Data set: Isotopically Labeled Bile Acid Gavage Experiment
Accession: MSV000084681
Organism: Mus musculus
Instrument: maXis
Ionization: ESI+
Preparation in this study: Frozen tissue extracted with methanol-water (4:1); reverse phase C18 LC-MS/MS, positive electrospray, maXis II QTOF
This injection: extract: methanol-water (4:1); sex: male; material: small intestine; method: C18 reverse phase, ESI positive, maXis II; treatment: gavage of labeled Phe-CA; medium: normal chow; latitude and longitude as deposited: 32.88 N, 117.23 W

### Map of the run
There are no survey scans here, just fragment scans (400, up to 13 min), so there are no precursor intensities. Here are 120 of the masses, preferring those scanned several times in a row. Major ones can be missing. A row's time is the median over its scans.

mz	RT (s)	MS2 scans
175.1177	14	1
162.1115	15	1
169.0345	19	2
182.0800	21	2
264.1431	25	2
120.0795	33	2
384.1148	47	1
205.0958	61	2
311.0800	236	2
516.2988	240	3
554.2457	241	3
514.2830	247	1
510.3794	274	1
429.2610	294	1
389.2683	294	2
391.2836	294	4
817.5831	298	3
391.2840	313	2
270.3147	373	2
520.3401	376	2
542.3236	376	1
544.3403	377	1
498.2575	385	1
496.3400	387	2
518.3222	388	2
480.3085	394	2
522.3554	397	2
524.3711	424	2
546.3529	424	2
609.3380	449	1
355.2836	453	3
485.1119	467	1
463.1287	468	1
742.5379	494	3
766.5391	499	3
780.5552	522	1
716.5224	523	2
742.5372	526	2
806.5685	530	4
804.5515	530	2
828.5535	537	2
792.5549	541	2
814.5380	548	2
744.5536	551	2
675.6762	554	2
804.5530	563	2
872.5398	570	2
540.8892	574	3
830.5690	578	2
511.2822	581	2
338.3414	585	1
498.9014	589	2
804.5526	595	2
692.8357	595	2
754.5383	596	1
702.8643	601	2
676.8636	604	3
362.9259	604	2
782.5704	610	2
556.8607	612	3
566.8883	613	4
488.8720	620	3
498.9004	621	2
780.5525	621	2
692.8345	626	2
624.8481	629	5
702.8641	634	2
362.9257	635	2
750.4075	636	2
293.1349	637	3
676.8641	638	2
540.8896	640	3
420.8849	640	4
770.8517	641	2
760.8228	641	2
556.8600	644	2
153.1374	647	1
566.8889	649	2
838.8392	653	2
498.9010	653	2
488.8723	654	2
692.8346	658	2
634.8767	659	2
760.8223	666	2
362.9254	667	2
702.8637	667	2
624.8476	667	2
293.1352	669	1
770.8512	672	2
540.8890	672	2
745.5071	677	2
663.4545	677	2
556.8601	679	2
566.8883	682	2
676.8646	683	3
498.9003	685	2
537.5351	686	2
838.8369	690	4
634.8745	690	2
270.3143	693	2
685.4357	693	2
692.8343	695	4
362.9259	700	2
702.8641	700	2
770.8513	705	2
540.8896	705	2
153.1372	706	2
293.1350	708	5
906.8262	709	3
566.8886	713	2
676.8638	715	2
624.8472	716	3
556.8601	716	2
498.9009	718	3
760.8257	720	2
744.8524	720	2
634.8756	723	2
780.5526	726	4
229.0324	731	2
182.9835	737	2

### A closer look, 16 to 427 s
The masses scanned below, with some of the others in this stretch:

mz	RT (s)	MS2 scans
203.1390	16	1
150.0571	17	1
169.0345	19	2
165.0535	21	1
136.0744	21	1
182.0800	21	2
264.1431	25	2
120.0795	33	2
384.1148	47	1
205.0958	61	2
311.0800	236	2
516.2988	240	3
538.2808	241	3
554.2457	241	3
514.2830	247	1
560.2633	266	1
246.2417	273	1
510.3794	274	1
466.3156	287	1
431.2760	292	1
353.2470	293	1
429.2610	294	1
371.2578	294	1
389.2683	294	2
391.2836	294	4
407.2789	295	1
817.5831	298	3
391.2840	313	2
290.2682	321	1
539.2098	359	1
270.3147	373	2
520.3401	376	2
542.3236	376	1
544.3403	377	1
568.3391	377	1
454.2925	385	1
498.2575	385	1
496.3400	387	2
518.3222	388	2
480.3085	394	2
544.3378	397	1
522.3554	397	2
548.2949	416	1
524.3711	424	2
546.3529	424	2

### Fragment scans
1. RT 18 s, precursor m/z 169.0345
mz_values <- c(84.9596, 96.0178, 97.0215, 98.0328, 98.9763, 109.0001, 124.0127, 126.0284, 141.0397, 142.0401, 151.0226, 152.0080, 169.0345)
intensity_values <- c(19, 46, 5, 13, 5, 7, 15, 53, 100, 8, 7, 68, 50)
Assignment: [M+H]+ of Uric acid (C5H4N4O3); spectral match. O=c1[nH]c(=O)c2[nH]c(=O)[nH]c2[nH]1.
Assigned peaks:
  169.0345 precursor
  141.0397 C4H5N4O2+
  126.0284 C4H4N3O2+
  124.0127 C4H2N3O2+
  96.0178 C3H2N3O+

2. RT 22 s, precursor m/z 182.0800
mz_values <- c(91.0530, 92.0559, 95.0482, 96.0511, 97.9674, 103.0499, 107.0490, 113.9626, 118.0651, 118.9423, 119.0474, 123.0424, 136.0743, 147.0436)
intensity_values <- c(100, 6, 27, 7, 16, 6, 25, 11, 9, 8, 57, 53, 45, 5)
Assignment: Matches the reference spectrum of Tyrosine. Formula C9H11NO3, ion [M+H]+, structure O=C(O)C(N)Cc1ccc(O)cc1. Stereochemistry is not determined.
Assigned peaks:
  136.0743 C8H10NO+ tyrosine immonium
  123.0424 C7H7O2+
  119.0474 C8H7O+
  107.0490 C7H7O+ hydroxybenzyl
  95.0482 C6H7O+
  91.0530 C7H7+ benzyl/tropylium

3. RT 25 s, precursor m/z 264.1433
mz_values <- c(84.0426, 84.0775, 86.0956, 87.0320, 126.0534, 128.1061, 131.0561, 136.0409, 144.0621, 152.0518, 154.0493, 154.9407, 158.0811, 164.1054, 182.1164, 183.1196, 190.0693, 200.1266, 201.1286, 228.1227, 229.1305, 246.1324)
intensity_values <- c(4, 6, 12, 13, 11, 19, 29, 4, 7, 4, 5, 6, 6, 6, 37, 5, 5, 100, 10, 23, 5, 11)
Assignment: C11H22NO6+; most likely C11H21NO6 as [M+H]+. No structure assigned.
Assigned peaks:
  246.1324 C11H20NO5+
  228.1227 C11H18NO4+
  200.1266 C10H18NO3+
  190.0693 C7H12NO5+
  182.1164 C10H16NO2+
  164.1054 C10H14NO+
  128.1061 C7H14NO+
  126.0534 C6H8NO2+
  86.0956 C5H12N+
Ranked candidates for C11H21NO6 [M+H]+:
  CC(C)CC(NCC(=O)C(O)C(O)CO)C(=O)O 0.19
  CC(C)CC(NCC1(O)OCC(O)C1O)C(=O)O (in silico) 0.16
  something else 0.65

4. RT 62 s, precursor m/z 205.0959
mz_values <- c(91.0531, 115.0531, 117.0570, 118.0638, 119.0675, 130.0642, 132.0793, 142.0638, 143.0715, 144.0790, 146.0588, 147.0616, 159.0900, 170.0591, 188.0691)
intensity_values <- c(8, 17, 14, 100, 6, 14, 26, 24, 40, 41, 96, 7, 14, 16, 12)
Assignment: Level 2: Tryptophan | C11H12N2O2 | [M+H]+ | NC(Cc1c[nH]c2ccccc12)C(=O)O.
Assigned peaks:
  188.0691 C11H10NO2+
  170.0591 C11H8NO+
  159.0900 C10H11N2+ tryptophan immonium
  146.0588 C9H8NO+
  144.0790 C10H10N+
  143.0715 C10H9N+•
  142.0638 C10H8N+
  132.0793 C9H10N+
  130.0642 C9H8N+ indolylmethyl (quinolinium)
  118.0638 C8H8N+
  117.0570 C8H7N+•
  115.0531 C9H7+
  91.0531 C7H7+

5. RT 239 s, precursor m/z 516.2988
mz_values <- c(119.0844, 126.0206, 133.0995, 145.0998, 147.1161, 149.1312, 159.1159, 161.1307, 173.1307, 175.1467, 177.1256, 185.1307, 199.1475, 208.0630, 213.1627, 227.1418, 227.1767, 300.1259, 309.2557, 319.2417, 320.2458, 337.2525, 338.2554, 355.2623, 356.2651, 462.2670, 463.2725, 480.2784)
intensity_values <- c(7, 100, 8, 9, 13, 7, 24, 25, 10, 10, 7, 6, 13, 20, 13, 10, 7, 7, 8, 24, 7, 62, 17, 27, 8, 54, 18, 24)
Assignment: C26H46NO7S+; most likely C26H45NO7S as [M+H]+. No structure assigned. Class: Steroids and steroid derivatives.
Assigned peaks:
  337.2525 C21H37OS+
  319.2417 C21H35S+
  309.2557 C23H33+
  300.1259 C14H22NO4S+
  227.1767 C17H23+
  227.1418 C16H19O+
  213.1627 C16H21+
  208.0630 C7H14NO4S+
  199.1475 C15H19+
  185.1307 C14H17+
  177.1256 C12H17O+
  175.1467 C13H19+
  173.1307 C13H17+
  161.1307 C12H17+
  159.1159 C12H15+
  149.1312 C11H17+
  147.1161 C11H15+
  145.0998 C11H13+
  133.0995 C10H13+
  126.0206 C2H8NO3S+
  119.0844 C9H11+

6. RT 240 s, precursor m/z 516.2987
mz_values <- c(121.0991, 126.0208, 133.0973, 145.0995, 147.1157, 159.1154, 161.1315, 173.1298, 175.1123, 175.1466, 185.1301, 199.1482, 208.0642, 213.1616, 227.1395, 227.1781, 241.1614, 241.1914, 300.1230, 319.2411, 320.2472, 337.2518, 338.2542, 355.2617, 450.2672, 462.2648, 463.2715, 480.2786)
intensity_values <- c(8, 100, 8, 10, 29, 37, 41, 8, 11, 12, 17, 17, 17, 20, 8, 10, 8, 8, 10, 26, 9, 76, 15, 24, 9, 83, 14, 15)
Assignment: C26H46NO7S+; most likely C26H45NO7S as [M+H]+. No structure assigned. Class: Steroids and steroid derivatives.
Assigned peaks:
  462.2648 C26H40NO4S+
  355.2617 C24H35O2+
  300.1230 C14H22NO4S+
  241.1614 C14H25OS+
  227.1781 C17H23+
  213.1616 C16H21+
  185.1301 C14H17+
  175.1466 C13H19+
  161.1315 C12H17+
  159.1154 C12H15+
  147.1157 C11H15+
  145.0995 C11H13+
  126.0208 C2H8NO3S+

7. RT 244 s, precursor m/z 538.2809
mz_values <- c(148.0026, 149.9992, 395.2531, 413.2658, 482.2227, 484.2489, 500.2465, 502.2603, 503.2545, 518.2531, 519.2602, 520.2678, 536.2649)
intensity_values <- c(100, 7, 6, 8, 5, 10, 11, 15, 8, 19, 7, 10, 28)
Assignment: Appears at about the same time as scan 5, and together they fit one molecule, C26H45NO7S, as [M+H]+ there and [M+Na]+ here. [M+Na]+ of C26H45NO7S. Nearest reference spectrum Taurocholic acid, CC(CCC(=O)NCCS(=O)(=O)O)C1CCC2C3C(O)CC4CC(O)CCC4(C)C3CC(O)C12C; the fit is partial, so an isomer is as likely. Ambiguous: taurohyocholic acid (CC(CCC(=O)NCCS(=O)(=O)O)C1CCC2C3C(O)C(O)C4CC(O)CCC4(C)C3CCC12C) fits too.
Assigned peaks:
  520.2678 C26H43NNaO6S+
  413.2658 C21H42NaO4S+

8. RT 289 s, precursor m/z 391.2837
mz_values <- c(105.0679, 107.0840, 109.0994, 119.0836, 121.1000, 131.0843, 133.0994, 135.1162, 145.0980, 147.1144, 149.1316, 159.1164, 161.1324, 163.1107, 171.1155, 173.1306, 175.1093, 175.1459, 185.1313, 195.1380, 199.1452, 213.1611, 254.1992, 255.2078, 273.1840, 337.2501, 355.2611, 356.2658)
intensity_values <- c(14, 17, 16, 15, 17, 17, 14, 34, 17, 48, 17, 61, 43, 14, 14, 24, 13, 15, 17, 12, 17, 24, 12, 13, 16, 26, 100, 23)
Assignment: Ion formula C24H39O4+; adduct and structure open. Possibly formed in the source.
Assigned peaks:
  355.2611 C24H35O2+
  337.2501 C24H33O+
  273.1840 C18H25O2+
  255.2078 C19H27+
  213.1611 C16H21+
  185.1313 C14H17+
  175.1459 C13H19+
  173.1306 C13H17+
  171.1155 C13H15+
  163.1107 C11H15O+
  159.1164 C12H15+
  149.1316 C11H17+
  135.1162 C10H15+
  133.0994 C10H13+
  131.0843 C10H11+
  121.1000 C9H13+
  109.0994 C8H13+
  107.0840 C8H11+

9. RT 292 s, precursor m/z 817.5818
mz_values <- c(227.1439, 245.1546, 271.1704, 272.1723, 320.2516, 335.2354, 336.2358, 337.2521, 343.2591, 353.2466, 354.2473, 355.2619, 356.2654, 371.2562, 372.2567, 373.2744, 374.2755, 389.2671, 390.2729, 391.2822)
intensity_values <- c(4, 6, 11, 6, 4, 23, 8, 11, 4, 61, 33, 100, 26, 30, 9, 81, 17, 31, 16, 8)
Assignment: Ion formula C48H81O10+; adduct and structure open.
Assigned peaks:
  391.2822 C24H39O4+
  390.2729 C24H38O4+•
  389.2671 C24H37O4+
  371.2562 C24H35O3+
  355.2619 C24H35O2+
  353.2466 C24H33O2+
  343.2591 C23H35O2+
  337.2521 C24H33O+
  335.2354 C24H31O+

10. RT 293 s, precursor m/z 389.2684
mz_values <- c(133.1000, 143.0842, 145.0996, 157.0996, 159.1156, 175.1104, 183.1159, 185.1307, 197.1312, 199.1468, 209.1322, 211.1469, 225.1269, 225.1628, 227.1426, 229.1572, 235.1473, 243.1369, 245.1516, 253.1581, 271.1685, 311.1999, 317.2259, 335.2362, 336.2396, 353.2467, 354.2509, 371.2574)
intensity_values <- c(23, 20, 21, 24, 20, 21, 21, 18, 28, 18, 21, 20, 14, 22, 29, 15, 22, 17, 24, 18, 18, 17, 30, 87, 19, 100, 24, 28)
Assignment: Ion formula C24H37O4+; adduct and structure open. Class: Steroids and steroid derivatives.
Assigned peaks:
  371.2574 C24H35O3+
  353.2467 C24H33O2+
  335.2362 C24H31O+
  317.2259 C24H29+
  311.1999 C21H27O2+
  271.1685 C18H23O2+
  245.1516 C16H21O2+
  243.1369 C16H19O2+
  229.1572 C16H21O+
  227.1426 C16H19O+
  225.1628 C17H21+
  211.1469 C16H19+
  209.1322 C16H17+
  199.1468 C15H19+
  197.1312 C15H17+
  185.1307 C14H17+
  183.1159 C14H15+
  175.1104 C12H15O+
  159.1156 C12H15+
  157.0996 C12H13+
  145.0996 C11H13+
  143.0842 C11H11+
  133.1000 C10H13+

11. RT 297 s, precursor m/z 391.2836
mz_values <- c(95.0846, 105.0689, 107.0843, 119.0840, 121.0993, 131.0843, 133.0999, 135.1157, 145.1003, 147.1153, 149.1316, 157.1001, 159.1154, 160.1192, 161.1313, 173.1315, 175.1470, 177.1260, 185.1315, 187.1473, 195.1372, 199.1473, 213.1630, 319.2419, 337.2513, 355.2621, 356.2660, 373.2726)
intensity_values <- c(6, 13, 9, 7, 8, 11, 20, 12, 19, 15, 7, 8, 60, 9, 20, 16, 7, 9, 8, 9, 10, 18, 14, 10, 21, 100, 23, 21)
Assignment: Ion formula C24H39O4+; adduct and structure open.
Assigned peaks:
  373.2726 C24H37O3+
  355.2621 C24H35O2+
  337.2513 C24H33O+
  213.1630 C16H21+
  199.1473 C15H19+
  195.1372 C12H19O2+
  187.1473 C14H19+
  185.1315 C14H17+
  177.1260 C12H17O+
  175.1470 C13H19+
  173.1315 C13H17+
  161.1313 C12H17+
  159.1154 C12H15+
  157.1001 C12H13+
  149.1316 C11H17+
  147.1153 C11H15+
  145.1003 C11H13+
  135.1157 C10H15+
  133.0999 C10H13+
  131.0843 C10H11+
  121.0993 C9H13+
  119.0840 C9H11+
  107.0843 C8H11+
  105.0689 C8H9+
  95.0846 C7H11+

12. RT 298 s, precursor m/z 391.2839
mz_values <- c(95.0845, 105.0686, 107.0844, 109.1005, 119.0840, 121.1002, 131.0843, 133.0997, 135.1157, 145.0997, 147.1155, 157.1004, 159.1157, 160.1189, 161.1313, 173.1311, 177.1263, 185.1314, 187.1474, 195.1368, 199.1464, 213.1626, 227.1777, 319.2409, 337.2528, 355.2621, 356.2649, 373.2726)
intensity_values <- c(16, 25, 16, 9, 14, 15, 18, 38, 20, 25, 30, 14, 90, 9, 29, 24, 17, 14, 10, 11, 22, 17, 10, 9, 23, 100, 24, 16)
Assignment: Ion formula C24H39O4+; adduct and structure open.
Assigned peaks:
  373.2726 C24H37O3+
  355.2621 C24H35O2+
  319.2409 C24H31+
  227.1777 C17H23+
  213.1626 C16H21+
  199.1464 C15H19+
  195.1368 C12H19O2+
  187.1474 C14H19+
  185.1314 C14H17+
  177.1263 C12H17O+
  173.1311 C13H17+
  161.1313 C12H17+
  159.1157 C12H15+
  157.1004 C12H13+
  147.1155 C11H15+
  145.0997 C11H13+
  135.1157 C10H15+
  133.0997 C10H13+
  131.0843 C10H11+
  121.1002 C9H13+
  119.0840 C9H11+
  109.1005 C8H13+
  107.0844 C8H11+
  105.0686 C8H9+
  95.0845 C7H11+

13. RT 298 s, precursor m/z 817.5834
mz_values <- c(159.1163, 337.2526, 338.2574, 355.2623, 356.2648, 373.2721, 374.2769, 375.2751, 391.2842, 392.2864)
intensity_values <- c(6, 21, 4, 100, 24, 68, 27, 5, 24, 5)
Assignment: Ion formula C48H81O10+; adduct and structure open. Class: Steroids and steroid derivatives.
Assigned peaks:
  373.2721 C24H37O3+
  355.2623 C24H35O2+
  159.1163 C12H15+

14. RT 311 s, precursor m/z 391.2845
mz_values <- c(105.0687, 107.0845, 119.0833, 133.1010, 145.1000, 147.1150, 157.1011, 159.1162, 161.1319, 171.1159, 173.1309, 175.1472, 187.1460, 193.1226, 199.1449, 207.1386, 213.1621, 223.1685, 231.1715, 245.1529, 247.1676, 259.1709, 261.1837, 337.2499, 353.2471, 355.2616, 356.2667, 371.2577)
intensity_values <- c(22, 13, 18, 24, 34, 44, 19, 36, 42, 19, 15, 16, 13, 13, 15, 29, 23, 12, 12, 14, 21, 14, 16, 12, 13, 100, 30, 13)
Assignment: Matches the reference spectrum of cholic acid. Formula C24H40O5, ion [M+H-H2O]+, structure CC(CCC(=O)O)C1CCC2C3C(O)CC4CC(O)CCC4(C)C3CC(O)C12C. No standard was run, so an isomer is possible.
Assigned peaks:
  355.2616 C24H35O2+
  337.2499 C24H33O+
  261.1837 C17H25O2+
  247.1676 C16H23O2+
  245.1529 C16H21O2+
  231.1715 C16H23O+
  213.1621 C16H21+
  187.1460 C14H19+
  175.1472 C13H19+
  173.1309 C13H17+
  171.1159 C13H15+
  161.1319 C12H17+
  159.1162 C12H15+
  147.1150 C11H15+
  145.1000 C11H13+
  133.1010 C10H13+
  107.0845 C8H11+
  105.0687 C8H9+

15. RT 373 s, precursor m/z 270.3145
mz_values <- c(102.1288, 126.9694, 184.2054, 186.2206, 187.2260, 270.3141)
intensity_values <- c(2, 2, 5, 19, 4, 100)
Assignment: Ion formula C18H40N+; adduct and structure open. Class: Organonitrogen compounds. Possibly formed in the source.
Assigned peaks:
  270.3141 precursor
  186.2206 C12H28N+
  184.2054 C12H26N+

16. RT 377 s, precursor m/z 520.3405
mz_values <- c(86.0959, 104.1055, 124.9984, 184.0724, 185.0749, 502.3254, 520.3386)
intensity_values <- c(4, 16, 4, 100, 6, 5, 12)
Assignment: LPC 18:2, C26H50NO7P, [M+H]+; lysophosphatidylcholine by its class-specific fragments. The chain is known only by its carbons and double bonds.
Assigned peaks:
  520.3386 precursor
  502.3254 C26H49NO6P+
  184.0724 C5H15NO4P+
  124.9984 C2H6O4P+
  104.1055 C5H14NO+
  86.0959 C5H12N+

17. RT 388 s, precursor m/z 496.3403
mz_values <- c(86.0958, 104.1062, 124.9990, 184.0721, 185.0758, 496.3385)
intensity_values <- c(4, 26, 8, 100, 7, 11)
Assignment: LPC 16:0, C24H50NO7P, [M+H]+; lysophosphatidylcholine by its class-specific fragments.
Assigned peaks:
  496.3385 precursor
  184.0721 C5H15NO4P+
  124.9990 C2H6O4P+
  104.1062 C5H14NO+
  86.0958 C5H12N+

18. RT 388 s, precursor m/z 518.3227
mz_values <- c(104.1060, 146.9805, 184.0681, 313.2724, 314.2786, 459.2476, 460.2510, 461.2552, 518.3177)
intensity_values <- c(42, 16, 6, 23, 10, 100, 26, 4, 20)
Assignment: Comes out with scan 17, and together they fit one molecule, C24H50NO7P, as [M+H]+ there and [M+Na]+ here. Tentative: LPC 16:0 (C24H50NO7P, [M+Na]+).
Assigned peaks:
  518.3177 precursor
  459.2476 C21H41NaO7P+
  313.2724 C19H37O3+
  146.9805 C2H5NaO4P+
  104.1060 C5H14NO+

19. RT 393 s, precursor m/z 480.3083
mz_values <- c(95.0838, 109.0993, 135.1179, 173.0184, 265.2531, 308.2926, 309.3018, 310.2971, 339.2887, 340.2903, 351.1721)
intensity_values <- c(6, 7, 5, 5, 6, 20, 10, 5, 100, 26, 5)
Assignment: Fragments are those of a lysophosphatidylethanolamine. Mass fits LPE 18:1, C23H46NO7P, as [M+H]+.
Assigned peaks:
  339.2887 C21H39O3+
  308.2926 C20H38NO+

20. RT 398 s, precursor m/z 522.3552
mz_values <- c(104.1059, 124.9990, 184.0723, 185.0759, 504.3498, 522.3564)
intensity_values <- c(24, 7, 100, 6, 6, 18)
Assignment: Level 3: LPC 18:1 | C26H52NO7P | [M+H]+. The chain is known only by its carbons and double bonds.
Assigned peaks:
  522.3564 precursor
  184.0723 C5H15NO4P+
  124.9990 C2H6O4P+
  104.1059 C5H14NO+

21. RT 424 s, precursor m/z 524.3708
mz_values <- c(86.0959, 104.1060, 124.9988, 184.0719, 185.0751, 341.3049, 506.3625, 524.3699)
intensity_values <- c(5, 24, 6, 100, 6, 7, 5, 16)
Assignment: LPC 18:0, C26H54NO7P, [M+H]+; lysophosphatidylcholine by its class-specific fragments.
Assigned peaks:
  524.3699 precursor
  184.0719 C5H15NO4P+
  124.9988 C2H6O4P+
  104.1060 C5H14NO+
  86.0959 C5H12N+

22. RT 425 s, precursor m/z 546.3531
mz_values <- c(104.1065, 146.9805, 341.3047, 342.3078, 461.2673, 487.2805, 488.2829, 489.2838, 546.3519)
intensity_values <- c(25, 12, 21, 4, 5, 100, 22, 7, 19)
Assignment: Elutes with scan 21, and the two masses fit one molecule, C26H54NO7P, as [M+H]+ there and [M+Na]+ here. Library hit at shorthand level: LPC 18:0 | C26H54NO7P | [M+Na]+. The spectrum gives chain length, not branching or attachment site.
Assigned peaks:
  546.3519 precursor
  146.9805 C2H5NaO4P+
  104.1065 C5H14NO+

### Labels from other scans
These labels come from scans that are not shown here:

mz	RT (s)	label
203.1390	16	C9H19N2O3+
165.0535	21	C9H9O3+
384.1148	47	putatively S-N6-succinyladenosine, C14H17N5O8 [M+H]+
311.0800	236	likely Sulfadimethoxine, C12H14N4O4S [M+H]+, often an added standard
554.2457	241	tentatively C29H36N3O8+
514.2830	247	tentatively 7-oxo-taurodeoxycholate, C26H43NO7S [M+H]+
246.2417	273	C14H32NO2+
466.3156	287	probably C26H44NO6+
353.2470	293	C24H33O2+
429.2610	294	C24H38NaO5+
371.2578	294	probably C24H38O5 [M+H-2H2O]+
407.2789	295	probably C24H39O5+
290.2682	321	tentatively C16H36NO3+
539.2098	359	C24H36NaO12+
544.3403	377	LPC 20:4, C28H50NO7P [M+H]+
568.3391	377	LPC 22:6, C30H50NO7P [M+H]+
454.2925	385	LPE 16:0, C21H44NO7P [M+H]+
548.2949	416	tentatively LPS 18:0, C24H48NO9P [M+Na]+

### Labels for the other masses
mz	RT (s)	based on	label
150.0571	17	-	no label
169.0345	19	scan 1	putatively Uric acid, C5H4N4O3 [M+H]+
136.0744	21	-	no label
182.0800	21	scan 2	putatively Tyrosine, C9H11NO3 [M+H]+
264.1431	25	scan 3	probably C11H21NO6 [M+H]+
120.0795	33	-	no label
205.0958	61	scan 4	putatively Tryptophan, C11H12N2O2 [M+H]+
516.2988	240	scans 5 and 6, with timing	probably [M+H]+ of the molecule that gives 538.2808 (tentatively Taurocholic acid or an isomer)
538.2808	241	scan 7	tentatively Taurocholic acid or an isomer, C26H45NO7S [M+Na]+
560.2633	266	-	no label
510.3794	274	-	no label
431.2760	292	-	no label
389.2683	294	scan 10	C24H37O4+
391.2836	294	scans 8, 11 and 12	C24H39O4+
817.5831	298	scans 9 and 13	C48H81O10+
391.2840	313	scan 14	putatively cholic acid, C24H40O5 [M+H-H2O]+
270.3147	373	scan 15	C18H40N+
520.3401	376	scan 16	LPC 18:2, C26H50NO7P [M+H]+
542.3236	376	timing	probably [M+Na]+ of the molecule that gives 520.3401 (LPC 18:2)
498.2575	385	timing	probably [M+2Na-H]+ of the molecule that gives 454.2925 (LPE 16:0)
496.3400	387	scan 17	LPC 16:0, C24H50NO7P [M+H]+
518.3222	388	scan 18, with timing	probably [M+Na]+ of the molecule that gives 496.3400 (LPC 16:0)
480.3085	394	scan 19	LPE 18:1, C23H46NO7P [M+H]+
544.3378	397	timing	probably [M+Na]+ of the molecule that gives 522.3554 (LPC 18:1)
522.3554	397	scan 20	LPC 18:1, C26H52NO7P [M+H]+
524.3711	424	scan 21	LPC 18:0, C26H54NO7P [M+H]+
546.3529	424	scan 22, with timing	probably [M+Na]+ of the molecule that gives 524.3711 (LPC 18:0)

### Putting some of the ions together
- At 241 s, 2 masses probably come from one molecule, tentatively Taurocholic acid or an isomer (C26H45NO7S): 538.2808 [M+Na]+ and 516.2988 [M+H]+.
- At 376 s, 2 masses probably come from one molecule, LPC 18:2 (C26H50NO7P): 520.3401 [M+H]+ and 542.3236 [M+Na]+.
- At 385 s, 2 masses probably come from one molecule, LPE 16:0 (C21H44NO7P): 454.2925 [M+H]+ and 498.2575 [M+2Na-H]+.
- At 387 s, 2 masses probably come from one molecule, LPC 16:0 (C24H50NO7P): 496.3400 [M+H]+ and 518.3222 [M+Na]+.
- At 397 s, 2 masses probably come from one molecule, LPC 18:1 (C26H52NO7P): 522.3554 [M+H]+ and 544.3378 [M+Na]+.
- At 424 s, 2 masses probably come from one molecule, LPC 18:0 (C26H54NO7P): 524.3711 [M+H]+ and 546.3529 [M+Na]+.